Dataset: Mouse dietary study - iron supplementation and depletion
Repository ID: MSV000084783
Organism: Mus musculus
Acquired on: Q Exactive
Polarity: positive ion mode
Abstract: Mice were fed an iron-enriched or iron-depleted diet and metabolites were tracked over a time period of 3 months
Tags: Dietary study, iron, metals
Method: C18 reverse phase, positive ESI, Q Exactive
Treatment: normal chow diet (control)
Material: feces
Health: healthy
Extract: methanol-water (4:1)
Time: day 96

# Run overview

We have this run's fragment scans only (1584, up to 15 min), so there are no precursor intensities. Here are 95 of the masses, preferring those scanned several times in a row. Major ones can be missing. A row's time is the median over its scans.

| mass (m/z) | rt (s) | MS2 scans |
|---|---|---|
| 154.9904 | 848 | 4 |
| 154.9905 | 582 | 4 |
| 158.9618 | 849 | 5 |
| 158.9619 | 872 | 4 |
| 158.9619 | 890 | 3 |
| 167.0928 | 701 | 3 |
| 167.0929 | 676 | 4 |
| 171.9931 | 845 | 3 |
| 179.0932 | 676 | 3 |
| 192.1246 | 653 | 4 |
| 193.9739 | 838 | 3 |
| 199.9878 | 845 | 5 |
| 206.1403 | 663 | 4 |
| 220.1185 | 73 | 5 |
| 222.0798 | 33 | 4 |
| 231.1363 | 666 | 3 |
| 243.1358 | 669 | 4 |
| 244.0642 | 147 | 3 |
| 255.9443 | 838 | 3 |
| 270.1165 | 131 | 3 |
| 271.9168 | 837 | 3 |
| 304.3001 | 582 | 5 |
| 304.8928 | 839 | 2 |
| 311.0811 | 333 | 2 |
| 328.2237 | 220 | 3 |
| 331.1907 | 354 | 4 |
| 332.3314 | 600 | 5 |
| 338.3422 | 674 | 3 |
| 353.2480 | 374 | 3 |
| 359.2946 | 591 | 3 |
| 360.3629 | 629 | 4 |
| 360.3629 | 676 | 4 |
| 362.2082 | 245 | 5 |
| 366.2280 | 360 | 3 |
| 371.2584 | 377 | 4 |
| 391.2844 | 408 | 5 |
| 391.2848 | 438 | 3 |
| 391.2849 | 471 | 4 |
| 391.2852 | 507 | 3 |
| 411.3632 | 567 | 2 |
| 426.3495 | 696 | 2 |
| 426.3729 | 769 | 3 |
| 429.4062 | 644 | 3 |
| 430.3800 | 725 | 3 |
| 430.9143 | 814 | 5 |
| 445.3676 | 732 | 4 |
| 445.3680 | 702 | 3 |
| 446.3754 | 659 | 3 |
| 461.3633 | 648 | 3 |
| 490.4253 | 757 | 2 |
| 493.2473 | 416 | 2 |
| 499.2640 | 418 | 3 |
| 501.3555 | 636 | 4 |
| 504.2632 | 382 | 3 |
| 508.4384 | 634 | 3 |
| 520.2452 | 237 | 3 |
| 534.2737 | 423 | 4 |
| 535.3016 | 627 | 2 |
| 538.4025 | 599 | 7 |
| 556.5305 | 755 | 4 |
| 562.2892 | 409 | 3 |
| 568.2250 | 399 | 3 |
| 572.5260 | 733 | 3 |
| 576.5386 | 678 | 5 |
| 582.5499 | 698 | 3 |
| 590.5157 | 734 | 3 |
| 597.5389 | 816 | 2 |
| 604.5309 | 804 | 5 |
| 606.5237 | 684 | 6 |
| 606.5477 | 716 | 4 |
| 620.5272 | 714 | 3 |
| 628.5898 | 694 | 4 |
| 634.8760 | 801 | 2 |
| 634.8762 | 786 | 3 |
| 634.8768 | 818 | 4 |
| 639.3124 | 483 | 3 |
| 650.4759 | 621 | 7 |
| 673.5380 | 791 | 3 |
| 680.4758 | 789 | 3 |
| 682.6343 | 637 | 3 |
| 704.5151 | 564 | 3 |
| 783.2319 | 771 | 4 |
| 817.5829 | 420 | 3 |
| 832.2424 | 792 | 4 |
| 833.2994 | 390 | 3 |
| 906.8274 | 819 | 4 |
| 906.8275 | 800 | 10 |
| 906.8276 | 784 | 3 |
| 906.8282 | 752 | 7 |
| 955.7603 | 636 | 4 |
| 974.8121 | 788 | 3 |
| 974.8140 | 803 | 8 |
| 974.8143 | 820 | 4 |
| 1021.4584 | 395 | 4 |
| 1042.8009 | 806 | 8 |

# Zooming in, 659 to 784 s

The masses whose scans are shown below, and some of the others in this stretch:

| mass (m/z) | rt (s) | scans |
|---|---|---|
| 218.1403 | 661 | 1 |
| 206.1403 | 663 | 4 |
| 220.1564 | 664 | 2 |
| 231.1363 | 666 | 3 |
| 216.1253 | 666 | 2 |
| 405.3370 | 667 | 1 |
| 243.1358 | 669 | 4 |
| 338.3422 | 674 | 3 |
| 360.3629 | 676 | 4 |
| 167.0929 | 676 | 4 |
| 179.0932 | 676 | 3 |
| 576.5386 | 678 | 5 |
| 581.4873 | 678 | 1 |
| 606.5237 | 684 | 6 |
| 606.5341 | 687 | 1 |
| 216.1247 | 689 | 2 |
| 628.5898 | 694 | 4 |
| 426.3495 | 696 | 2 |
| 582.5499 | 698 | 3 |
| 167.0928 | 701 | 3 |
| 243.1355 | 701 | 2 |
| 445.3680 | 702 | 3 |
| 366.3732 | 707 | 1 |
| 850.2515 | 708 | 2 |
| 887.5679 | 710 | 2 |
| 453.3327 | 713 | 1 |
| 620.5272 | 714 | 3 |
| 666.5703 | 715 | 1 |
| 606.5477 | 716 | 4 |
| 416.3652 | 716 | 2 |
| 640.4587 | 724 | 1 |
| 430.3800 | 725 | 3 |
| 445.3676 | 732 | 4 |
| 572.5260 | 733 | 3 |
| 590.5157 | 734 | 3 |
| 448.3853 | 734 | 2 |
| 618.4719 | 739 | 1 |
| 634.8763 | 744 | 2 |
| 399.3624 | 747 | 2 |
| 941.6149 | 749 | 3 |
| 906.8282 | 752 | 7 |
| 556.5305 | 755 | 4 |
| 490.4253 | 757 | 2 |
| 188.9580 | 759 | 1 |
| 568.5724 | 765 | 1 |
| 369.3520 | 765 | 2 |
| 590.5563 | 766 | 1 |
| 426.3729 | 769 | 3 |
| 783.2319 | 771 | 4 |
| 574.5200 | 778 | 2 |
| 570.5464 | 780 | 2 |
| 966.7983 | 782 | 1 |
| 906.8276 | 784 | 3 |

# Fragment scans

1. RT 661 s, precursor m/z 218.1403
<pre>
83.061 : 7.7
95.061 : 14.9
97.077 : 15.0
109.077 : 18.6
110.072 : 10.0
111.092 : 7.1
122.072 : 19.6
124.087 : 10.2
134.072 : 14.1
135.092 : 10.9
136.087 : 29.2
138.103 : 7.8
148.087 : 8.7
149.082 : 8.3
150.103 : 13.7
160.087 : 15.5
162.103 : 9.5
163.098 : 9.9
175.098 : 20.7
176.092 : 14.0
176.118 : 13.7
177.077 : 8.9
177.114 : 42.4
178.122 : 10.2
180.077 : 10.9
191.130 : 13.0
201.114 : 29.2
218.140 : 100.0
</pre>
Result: Ion formula probably C11H16N5+. The call may need more than this one scan.
Peak formulas, by exact mass:
83.061: C4H7N2+ (loss of C7H9N3)
95.061: C5H7N2+ (loss of C6H9N3)
97.077: C5H9N2+ (loss of C6H7N3)
109.077: C6H9N2+ (loss of C5H7N3)
110.072: C5H8N3+ (loss of C6H8N2)
111.092: C6H11N2+ (loss of C5H5N3)
122.072: C6H8N3+ (loss of C5H8N2)
124.087: C6H10N3+ (loss of C5H6N2)
134.072: C7H8N3+ (loss of C4H8N2)
135.092: C8H11N2+ (loss of C3H5N3)
136.087: C7H10N3+ (loss of C4H6N2)
138.103: C7H12N3+ (loss of C4H4N2)
148.087: C8H10N3+ (loss of C3H6N2)
149.082: C7H9N4+ (loss of C4H7N)
150.103: C8H12N3+ (loss of C3H4N2)
160.087: C9H10N3+ (loss of C2H6N2)
162.103: C9H12N3+ (loss of C2H4N2)
163.098: C8H11N4+ (loss of C3H5N)
175.098: C9H11N4+ (loss of C2H5N)
176.118: C10H14N3+ (loss of CH2N2)
178.122: C9H14N4+•
191.130: C10H15N4+ (loss of HCN)
201.114: C11H13N4+ (loss of NH3)
218.140: C11H16N5+ precursor

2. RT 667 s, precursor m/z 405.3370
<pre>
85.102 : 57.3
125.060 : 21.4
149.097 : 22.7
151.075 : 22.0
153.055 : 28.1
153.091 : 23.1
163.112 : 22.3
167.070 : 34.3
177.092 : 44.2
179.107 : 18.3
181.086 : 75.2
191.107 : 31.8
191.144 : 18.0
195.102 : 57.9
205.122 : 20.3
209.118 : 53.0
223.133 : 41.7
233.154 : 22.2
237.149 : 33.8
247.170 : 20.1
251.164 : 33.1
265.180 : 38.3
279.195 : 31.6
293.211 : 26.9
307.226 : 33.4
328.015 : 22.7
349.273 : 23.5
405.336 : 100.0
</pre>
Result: Ion formula probably C26H45O3+.
Peak formulas, by exact mass:
85.102: C6H13+
125.060: C7H9O2+
149.097: C10H13O+
151.075: C9H11O2+
153.055: C8H9O3+
153.091: C9H13O2+
163.112: C11H15O+
167.070: C9H11O3+
177.092: C11H13O2+
179.107: C11H15O2+
181.086: C10H13O3+
191.107: C12H15O2+
191.144: C13H19O+
195.102: C11H15O3+
205.122: C13H17O2+
209.118: C12H17O3+ (loss of C14H28)
223.133: C13H19O3+ (loss of C13H26)
233.154: C15H21O2+ (loss of C11H24O)
237.149: C14H21O3+ (loss of C12H24)
247.170: C16H23O2+ (loss of C10H22O)
251.164: C15H23O3+ (loss of C11H22)
265.180: C16H25O3+ (loss of C10H20)
279.195: C17H27O3+ (loss of C9H18)
293.211: C18H29O3+ (loss of C8H16)
349.273: C22H37O3+ (loss of C4H8)
405.336: C26H45O3+ precursor

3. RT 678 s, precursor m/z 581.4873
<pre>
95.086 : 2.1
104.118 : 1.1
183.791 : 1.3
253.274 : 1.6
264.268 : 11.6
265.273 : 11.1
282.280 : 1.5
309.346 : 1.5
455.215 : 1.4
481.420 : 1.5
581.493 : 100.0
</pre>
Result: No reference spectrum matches. No confident formula. Fragments with one fitting formula: 104.118 C4H14N3+, 95.086 C7H11+.

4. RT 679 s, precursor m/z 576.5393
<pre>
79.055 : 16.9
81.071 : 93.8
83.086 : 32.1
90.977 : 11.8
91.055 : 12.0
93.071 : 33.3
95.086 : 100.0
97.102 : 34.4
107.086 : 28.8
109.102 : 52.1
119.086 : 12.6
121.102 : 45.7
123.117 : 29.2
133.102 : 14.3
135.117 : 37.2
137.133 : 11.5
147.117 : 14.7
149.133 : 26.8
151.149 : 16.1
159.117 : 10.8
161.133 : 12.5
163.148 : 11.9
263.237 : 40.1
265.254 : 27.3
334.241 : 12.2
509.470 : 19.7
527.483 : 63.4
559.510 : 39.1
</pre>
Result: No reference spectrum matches. No confident formula. Fragments with one fitting formula: 163.148 C12H19+, 161.133 C12H17+, 159.117 C12H15+, 151.149 C11H19+, 149.133 C11H17+, 147.117 C11H15+, 137.133 C10H17+, 135.117 C10H15+, 133.102 C10H13+, 123.117 C9H15+, 121.102 C9H13+, 119.086 C9H11+, 109.102 C8H13+, 107.086 C8H11+, 97.102 C7H13+, 95.086 C7H11+, 93.071 C7H9+, 91.055 C7H7+, 83.086 C6H11+, 81.071 C6H9+, 79.055 C6H7+.

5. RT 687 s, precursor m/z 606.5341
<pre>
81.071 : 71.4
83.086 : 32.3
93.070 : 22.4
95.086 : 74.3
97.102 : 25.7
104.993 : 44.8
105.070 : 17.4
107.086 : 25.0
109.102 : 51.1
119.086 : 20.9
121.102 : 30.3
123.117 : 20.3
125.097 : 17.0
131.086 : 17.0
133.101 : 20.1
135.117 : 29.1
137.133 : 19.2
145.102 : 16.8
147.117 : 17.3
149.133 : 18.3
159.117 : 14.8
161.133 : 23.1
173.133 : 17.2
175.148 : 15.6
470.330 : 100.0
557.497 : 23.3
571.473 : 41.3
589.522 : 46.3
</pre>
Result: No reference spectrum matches. No confident formula. Fragments with one fitting formula: 173.133 C13H17+, 161.133 C12H17+, 159.117 C12H15+, 149.133 C11H17+, 147.117 C11H15+, 145.102 C11H13+, 137.133 C10H17+, 135.117 C10H15+, 133.101 C10H13+, 131.086 C10H11+, 125.097 C8H13O+, 123.117 C9H15+, 121.102 C9H13+, 119.086 C9H11+, 109.102 C8H13+, 107.086 C8H11+, 105.070 C8H9+, 97.102 C7H13+, 95.086 C7H11+, 93.070 C7H9+, 83.086 C6H11+, 81.071 C6H9+.

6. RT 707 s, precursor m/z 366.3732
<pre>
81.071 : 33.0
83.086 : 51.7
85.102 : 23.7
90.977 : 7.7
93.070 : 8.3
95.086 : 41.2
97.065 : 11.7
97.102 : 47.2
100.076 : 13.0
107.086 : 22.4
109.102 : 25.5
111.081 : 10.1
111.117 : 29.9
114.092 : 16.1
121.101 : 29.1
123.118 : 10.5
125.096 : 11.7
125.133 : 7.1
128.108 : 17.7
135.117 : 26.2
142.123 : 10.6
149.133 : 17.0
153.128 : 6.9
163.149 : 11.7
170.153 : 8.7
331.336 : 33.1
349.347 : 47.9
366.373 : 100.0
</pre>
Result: Likely formula C24H47NO ([M+H]+, ion C24H48NO+). Class: Fatty Acyls.
Peak formulas, by exact mass:
81.071: C6H9+
83.086: C6H11+
85.102: C6H13+
93.070: C7H9+
95.086: C7H11+
97.065: C6H9O+
97.102: C7H13+
100.076: C5H10NO+
107.086: C8H11+
109.102: C8H13+
111.081: C7H11O+
111.117: C8H15+
114.092: C6H12NO+
121.101: C9H13+
123.118: C9H15+
125.096: C8H13O+
125.133: C9H17+
128.108: C7H14NO+
135.117: C10H15+
142.123: C8H16NO+
149.133: C11H17+
153.128: C10H17O+
163.149: C12H19+
331.336: C24H43+ (loss of H2O + NH3)
349.347: C24H45O+ (loss of NH3)
366.373: C24H48NO+ precursor

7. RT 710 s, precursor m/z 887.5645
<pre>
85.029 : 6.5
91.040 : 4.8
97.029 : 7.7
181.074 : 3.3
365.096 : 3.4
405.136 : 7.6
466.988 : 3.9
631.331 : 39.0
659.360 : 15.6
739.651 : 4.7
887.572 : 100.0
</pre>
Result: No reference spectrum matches. No confident formula. Fragments with one fitting formula: 97.029 C5H5O2+, 91.040 C3H7O3+, 85.029 C4H5O2+.

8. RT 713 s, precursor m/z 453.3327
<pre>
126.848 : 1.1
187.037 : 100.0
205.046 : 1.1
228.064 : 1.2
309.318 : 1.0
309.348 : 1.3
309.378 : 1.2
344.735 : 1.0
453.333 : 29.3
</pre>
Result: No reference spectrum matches. Ranked ion formulas (unconfirmed): C23H50O6P+, score 0.10.

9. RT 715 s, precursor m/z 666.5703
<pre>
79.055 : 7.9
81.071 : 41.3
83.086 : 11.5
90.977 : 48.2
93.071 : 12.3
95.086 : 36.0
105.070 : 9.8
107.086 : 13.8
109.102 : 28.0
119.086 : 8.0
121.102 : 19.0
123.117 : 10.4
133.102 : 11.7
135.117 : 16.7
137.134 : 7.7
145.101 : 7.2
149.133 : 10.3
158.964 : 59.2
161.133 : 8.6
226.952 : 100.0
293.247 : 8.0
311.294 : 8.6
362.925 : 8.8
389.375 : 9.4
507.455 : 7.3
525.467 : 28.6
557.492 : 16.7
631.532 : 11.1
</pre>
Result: Ion formula probably C40H76NO6+.
Peak formulas, by exact mass:
79.055: C6H7+
81.071: C6H9+
83.086: C6H11+
93.071: C7H9+
95.086: C7H11+
105.070: C8H9+
107.086: C8H11+
109.102: C8H13+
119.086: C9H11+
121.102: C9H13+
123.117: C9H15+
133.102: C10H13+
135.117: C10H15+
145.101: C11H13+
149.133: C11H17+
161.133: C12H17+
311.294: C20H39O2+
557.492: C37H65O3+
631.532: C40H71O5+ (loss of H2O + NH3)

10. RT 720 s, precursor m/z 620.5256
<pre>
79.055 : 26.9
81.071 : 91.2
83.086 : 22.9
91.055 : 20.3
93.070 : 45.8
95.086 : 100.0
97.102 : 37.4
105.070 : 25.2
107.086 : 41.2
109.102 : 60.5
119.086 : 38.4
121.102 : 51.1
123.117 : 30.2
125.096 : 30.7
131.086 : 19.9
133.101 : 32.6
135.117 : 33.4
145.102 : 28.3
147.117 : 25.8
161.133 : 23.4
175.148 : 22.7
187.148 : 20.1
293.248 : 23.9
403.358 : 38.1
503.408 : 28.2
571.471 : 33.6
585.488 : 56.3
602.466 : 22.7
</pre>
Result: Ion formula probably C38H70NO5+.
Peak formulas, by exact mass:
79.055: C6H7+
81.071: C6H9+
83.086: C6H11+
91.055: C7H7+
93.070: C7H9+
95.086: C7H11+
97.102: C7H13+
105.070: C8H9+
107.086: C8H11+
109.102: C8H13+
119.086: C9H11+
121.102: C9H13+
123.117: C9H15+
125.096: C8H13O+
131.086: C10H11+
133.101: C10H13+
135.117: C10H15+
145.102: C11H13+
147.117: C11H15+
161.133: C12H17+
175.148: C13H19+
187.148: C14H19+
293.248: C19H33O2+
403.358: C27H47O2+
585.488: C38H65O4+ (loss of H2O + NH3)

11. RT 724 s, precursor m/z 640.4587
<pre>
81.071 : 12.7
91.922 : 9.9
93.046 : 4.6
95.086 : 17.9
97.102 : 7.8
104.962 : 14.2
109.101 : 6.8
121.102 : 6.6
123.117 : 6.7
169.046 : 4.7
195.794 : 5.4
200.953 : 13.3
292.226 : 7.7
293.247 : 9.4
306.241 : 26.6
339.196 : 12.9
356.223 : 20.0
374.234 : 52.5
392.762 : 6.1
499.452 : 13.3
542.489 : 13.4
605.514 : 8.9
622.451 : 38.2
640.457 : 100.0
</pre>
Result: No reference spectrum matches. Ranked ion formulas (unconfirmed): C39H62NO6+, score 0.83. If C39H62NO6+: assigned product ions: 622.451 C39H60NO5+, 499.452 C34H59O2+, 374.234 C22H32NO4+, 356.223 C22H30NO3+, 339.196 C22H27O3+, 293.247 C19H33O2+, 123.117 C9H15+, 121.102 C9H13+, 109.101 C8H13+, 97.102 C7H13+, 95.086 C7H11+, 81.071 C6H9+. Precursor loses H2O to 622.451.

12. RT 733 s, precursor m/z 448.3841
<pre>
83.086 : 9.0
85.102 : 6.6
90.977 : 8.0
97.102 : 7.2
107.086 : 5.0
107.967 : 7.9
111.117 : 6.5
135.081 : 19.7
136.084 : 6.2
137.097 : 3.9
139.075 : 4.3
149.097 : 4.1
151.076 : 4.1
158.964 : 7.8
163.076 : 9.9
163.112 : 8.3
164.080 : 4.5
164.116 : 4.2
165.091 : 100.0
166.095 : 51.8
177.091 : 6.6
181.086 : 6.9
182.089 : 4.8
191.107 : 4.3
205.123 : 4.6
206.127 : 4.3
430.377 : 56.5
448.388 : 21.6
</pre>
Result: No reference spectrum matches. No confident formula. Fragments with one fitting formula: 135.081 C9H11O+, 111.117 C8H15+, 97.102 C7H13+, 85.102 C6H13+, 83.086 C6H11+.

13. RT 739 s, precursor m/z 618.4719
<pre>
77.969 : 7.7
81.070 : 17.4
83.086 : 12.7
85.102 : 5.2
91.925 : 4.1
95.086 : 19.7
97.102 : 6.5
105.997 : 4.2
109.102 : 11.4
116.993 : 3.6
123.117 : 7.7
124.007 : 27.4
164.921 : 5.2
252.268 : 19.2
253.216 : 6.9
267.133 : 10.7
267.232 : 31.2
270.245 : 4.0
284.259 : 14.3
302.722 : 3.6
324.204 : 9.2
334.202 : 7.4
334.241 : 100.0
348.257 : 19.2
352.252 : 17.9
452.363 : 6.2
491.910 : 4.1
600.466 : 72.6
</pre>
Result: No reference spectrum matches. No confident formula. Fragments with one fitting formula: 123.117 C9H15+, 109.102 C8H13+, 97.102 C7H13+, 95.086 C7H11+, 85.102 C6H13+, 83.086 C6H11+, 81.070 C6H9+.

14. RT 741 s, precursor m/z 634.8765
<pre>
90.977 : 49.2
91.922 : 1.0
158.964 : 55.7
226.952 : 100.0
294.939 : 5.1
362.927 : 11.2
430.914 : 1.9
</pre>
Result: Likely salt cluster ion.

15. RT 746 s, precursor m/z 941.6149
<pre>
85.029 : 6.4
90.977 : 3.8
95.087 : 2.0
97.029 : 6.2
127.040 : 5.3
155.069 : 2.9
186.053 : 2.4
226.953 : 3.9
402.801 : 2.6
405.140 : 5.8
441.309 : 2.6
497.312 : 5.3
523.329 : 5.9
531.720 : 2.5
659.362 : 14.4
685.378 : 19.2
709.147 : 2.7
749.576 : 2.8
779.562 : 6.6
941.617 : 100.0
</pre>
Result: Ion formula probably C49H90NaO15+.
Peak formulas, by exact mass:
85.029: C4H5O2+
95.087: C7H11+
97.029: C5H5O2+
127.040: C6H7O3+
155.069: C6H12NaO3+
186.053: C8H10O5+•
441.309: C21H45O9+
523.329: C29H47O8+
659.362: C31H56NaO13+
685.378: C33H58NaO13+
941.617: C49H90NaO15+ precursor

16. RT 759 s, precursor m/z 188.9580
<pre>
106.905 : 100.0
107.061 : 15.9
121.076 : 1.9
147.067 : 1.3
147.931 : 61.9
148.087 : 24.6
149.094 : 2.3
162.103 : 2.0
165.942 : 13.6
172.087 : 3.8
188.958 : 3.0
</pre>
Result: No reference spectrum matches. No confident formula.

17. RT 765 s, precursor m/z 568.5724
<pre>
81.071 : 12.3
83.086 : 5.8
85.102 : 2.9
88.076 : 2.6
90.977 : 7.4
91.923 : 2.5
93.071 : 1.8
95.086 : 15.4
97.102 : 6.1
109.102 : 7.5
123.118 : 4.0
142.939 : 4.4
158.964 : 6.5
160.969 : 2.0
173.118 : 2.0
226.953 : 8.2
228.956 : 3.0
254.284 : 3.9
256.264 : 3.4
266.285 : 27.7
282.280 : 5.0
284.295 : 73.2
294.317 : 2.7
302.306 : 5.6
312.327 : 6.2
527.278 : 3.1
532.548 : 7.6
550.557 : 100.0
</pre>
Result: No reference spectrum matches. No confident formula. Fragments with one fitting formula: 109.102 C8H13+, 97.102 C7H13+, 95.086 C7H11+, 83.086 C6H11+, 81.071 C6H9+.

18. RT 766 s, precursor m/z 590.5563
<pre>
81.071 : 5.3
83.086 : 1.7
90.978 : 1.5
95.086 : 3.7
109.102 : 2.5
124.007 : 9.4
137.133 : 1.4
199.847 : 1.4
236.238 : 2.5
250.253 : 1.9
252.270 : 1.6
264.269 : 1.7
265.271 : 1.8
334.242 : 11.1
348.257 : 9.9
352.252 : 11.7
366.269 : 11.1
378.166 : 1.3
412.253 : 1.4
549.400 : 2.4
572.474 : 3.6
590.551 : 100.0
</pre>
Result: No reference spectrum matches. No confident formula. Fragments with one fitting formula: 137.133 C10H17+, 109.102 C8H13+, 95.086 C7H11+, 83.086 C6H11+, 81.071 C6H9+.

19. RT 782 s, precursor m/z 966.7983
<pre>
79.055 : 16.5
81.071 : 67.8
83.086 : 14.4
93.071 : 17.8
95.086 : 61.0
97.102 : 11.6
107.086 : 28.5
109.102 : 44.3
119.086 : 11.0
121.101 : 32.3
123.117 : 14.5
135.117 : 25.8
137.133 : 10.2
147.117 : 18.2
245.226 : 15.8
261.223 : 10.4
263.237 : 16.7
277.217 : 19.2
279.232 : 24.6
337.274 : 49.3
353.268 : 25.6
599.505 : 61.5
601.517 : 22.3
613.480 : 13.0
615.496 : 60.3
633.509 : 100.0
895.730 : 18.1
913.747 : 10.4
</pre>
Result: Ion formula probably C57H108NO10+.
Peak formulas, by exact mass:
79.055: C6H7+
81.071: C6H9+
83.086: C6H11+
93.071: C7H9+
95.086: C7H11+
97.102: C7H13+
107.086: C8H11+
109.102: C8H13+
119.086: C9H11+
121.101: C9H13+
123.117: C9H15+
135.117: C10H15+
137.133: C10H17+
147.117: C11H15+
245.226: C18H29+
261.223: C18H29O+
263.237: C18H31O+
277.217: C18H29O2+
279.232: C18H31O2+
337.274: C21H37O3+
353.268: C21H37O4+
633.509: C39H69O6+
913.747: C57H101O8+ (loss of 2 H2O + NH3)

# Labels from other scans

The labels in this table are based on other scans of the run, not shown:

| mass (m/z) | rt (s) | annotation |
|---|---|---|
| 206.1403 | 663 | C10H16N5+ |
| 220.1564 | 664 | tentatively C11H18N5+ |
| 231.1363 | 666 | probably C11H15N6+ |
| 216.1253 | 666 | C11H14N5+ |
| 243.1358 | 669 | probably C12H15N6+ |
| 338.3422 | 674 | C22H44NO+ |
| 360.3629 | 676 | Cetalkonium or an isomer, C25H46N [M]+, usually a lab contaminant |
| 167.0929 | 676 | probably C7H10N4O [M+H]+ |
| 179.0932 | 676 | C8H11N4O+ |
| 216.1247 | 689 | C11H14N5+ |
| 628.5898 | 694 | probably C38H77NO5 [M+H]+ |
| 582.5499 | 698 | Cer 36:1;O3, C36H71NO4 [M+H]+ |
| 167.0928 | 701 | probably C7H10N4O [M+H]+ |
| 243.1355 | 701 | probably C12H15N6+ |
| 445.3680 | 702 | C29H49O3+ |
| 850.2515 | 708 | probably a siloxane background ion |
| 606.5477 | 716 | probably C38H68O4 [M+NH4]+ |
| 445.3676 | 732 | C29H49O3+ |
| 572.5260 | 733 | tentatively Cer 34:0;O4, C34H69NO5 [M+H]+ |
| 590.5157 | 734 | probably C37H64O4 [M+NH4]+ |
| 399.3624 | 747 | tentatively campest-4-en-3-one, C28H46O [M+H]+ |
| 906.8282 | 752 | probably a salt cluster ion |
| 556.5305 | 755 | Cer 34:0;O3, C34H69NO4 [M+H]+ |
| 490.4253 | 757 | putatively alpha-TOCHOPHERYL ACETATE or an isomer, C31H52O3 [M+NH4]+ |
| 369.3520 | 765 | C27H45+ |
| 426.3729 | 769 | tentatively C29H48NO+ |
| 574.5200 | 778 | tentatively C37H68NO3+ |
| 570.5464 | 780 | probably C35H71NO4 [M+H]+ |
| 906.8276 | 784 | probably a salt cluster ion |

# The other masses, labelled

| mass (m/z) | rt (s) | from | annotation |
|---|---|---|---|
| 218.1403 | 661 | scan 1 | tentatively C11H16N5+ |
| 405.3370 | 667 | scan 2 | tentatively C26H45O3+ |
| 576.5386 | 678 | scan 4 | not assigned |
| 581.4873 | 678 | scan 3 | not assigned |
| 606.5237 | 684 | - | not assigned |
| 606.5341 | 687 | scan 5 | not assigned |
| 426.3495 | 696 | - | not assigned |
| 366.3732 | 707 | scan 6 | probably C24H47NO [M+H]+ |
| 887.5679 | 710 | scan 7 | not assigned |
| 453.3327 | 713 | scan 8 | not assigned |
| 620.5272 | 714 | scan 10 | tentatively C38H70NO5+ |
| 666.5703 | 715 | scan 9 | tentatively C40H76NO6+ |
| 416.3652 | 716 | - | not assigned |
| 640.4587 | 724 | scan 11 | not assigned |
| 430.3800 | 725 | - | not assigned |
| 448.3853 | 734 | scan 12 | not assigned |
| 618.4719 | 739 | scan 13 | not assigned |
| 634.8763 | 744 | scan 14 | probably a salt cluster ion |
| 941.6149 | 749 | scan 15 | tentatively C49H90NaO15+ |
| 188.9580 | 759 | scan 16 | not assigned |
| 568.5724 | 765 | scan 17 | not assigned |
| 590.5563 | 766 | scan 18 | not assigned |
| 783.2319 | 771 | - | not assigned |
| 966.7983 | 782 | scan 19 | tentatively C57H108NO10+ |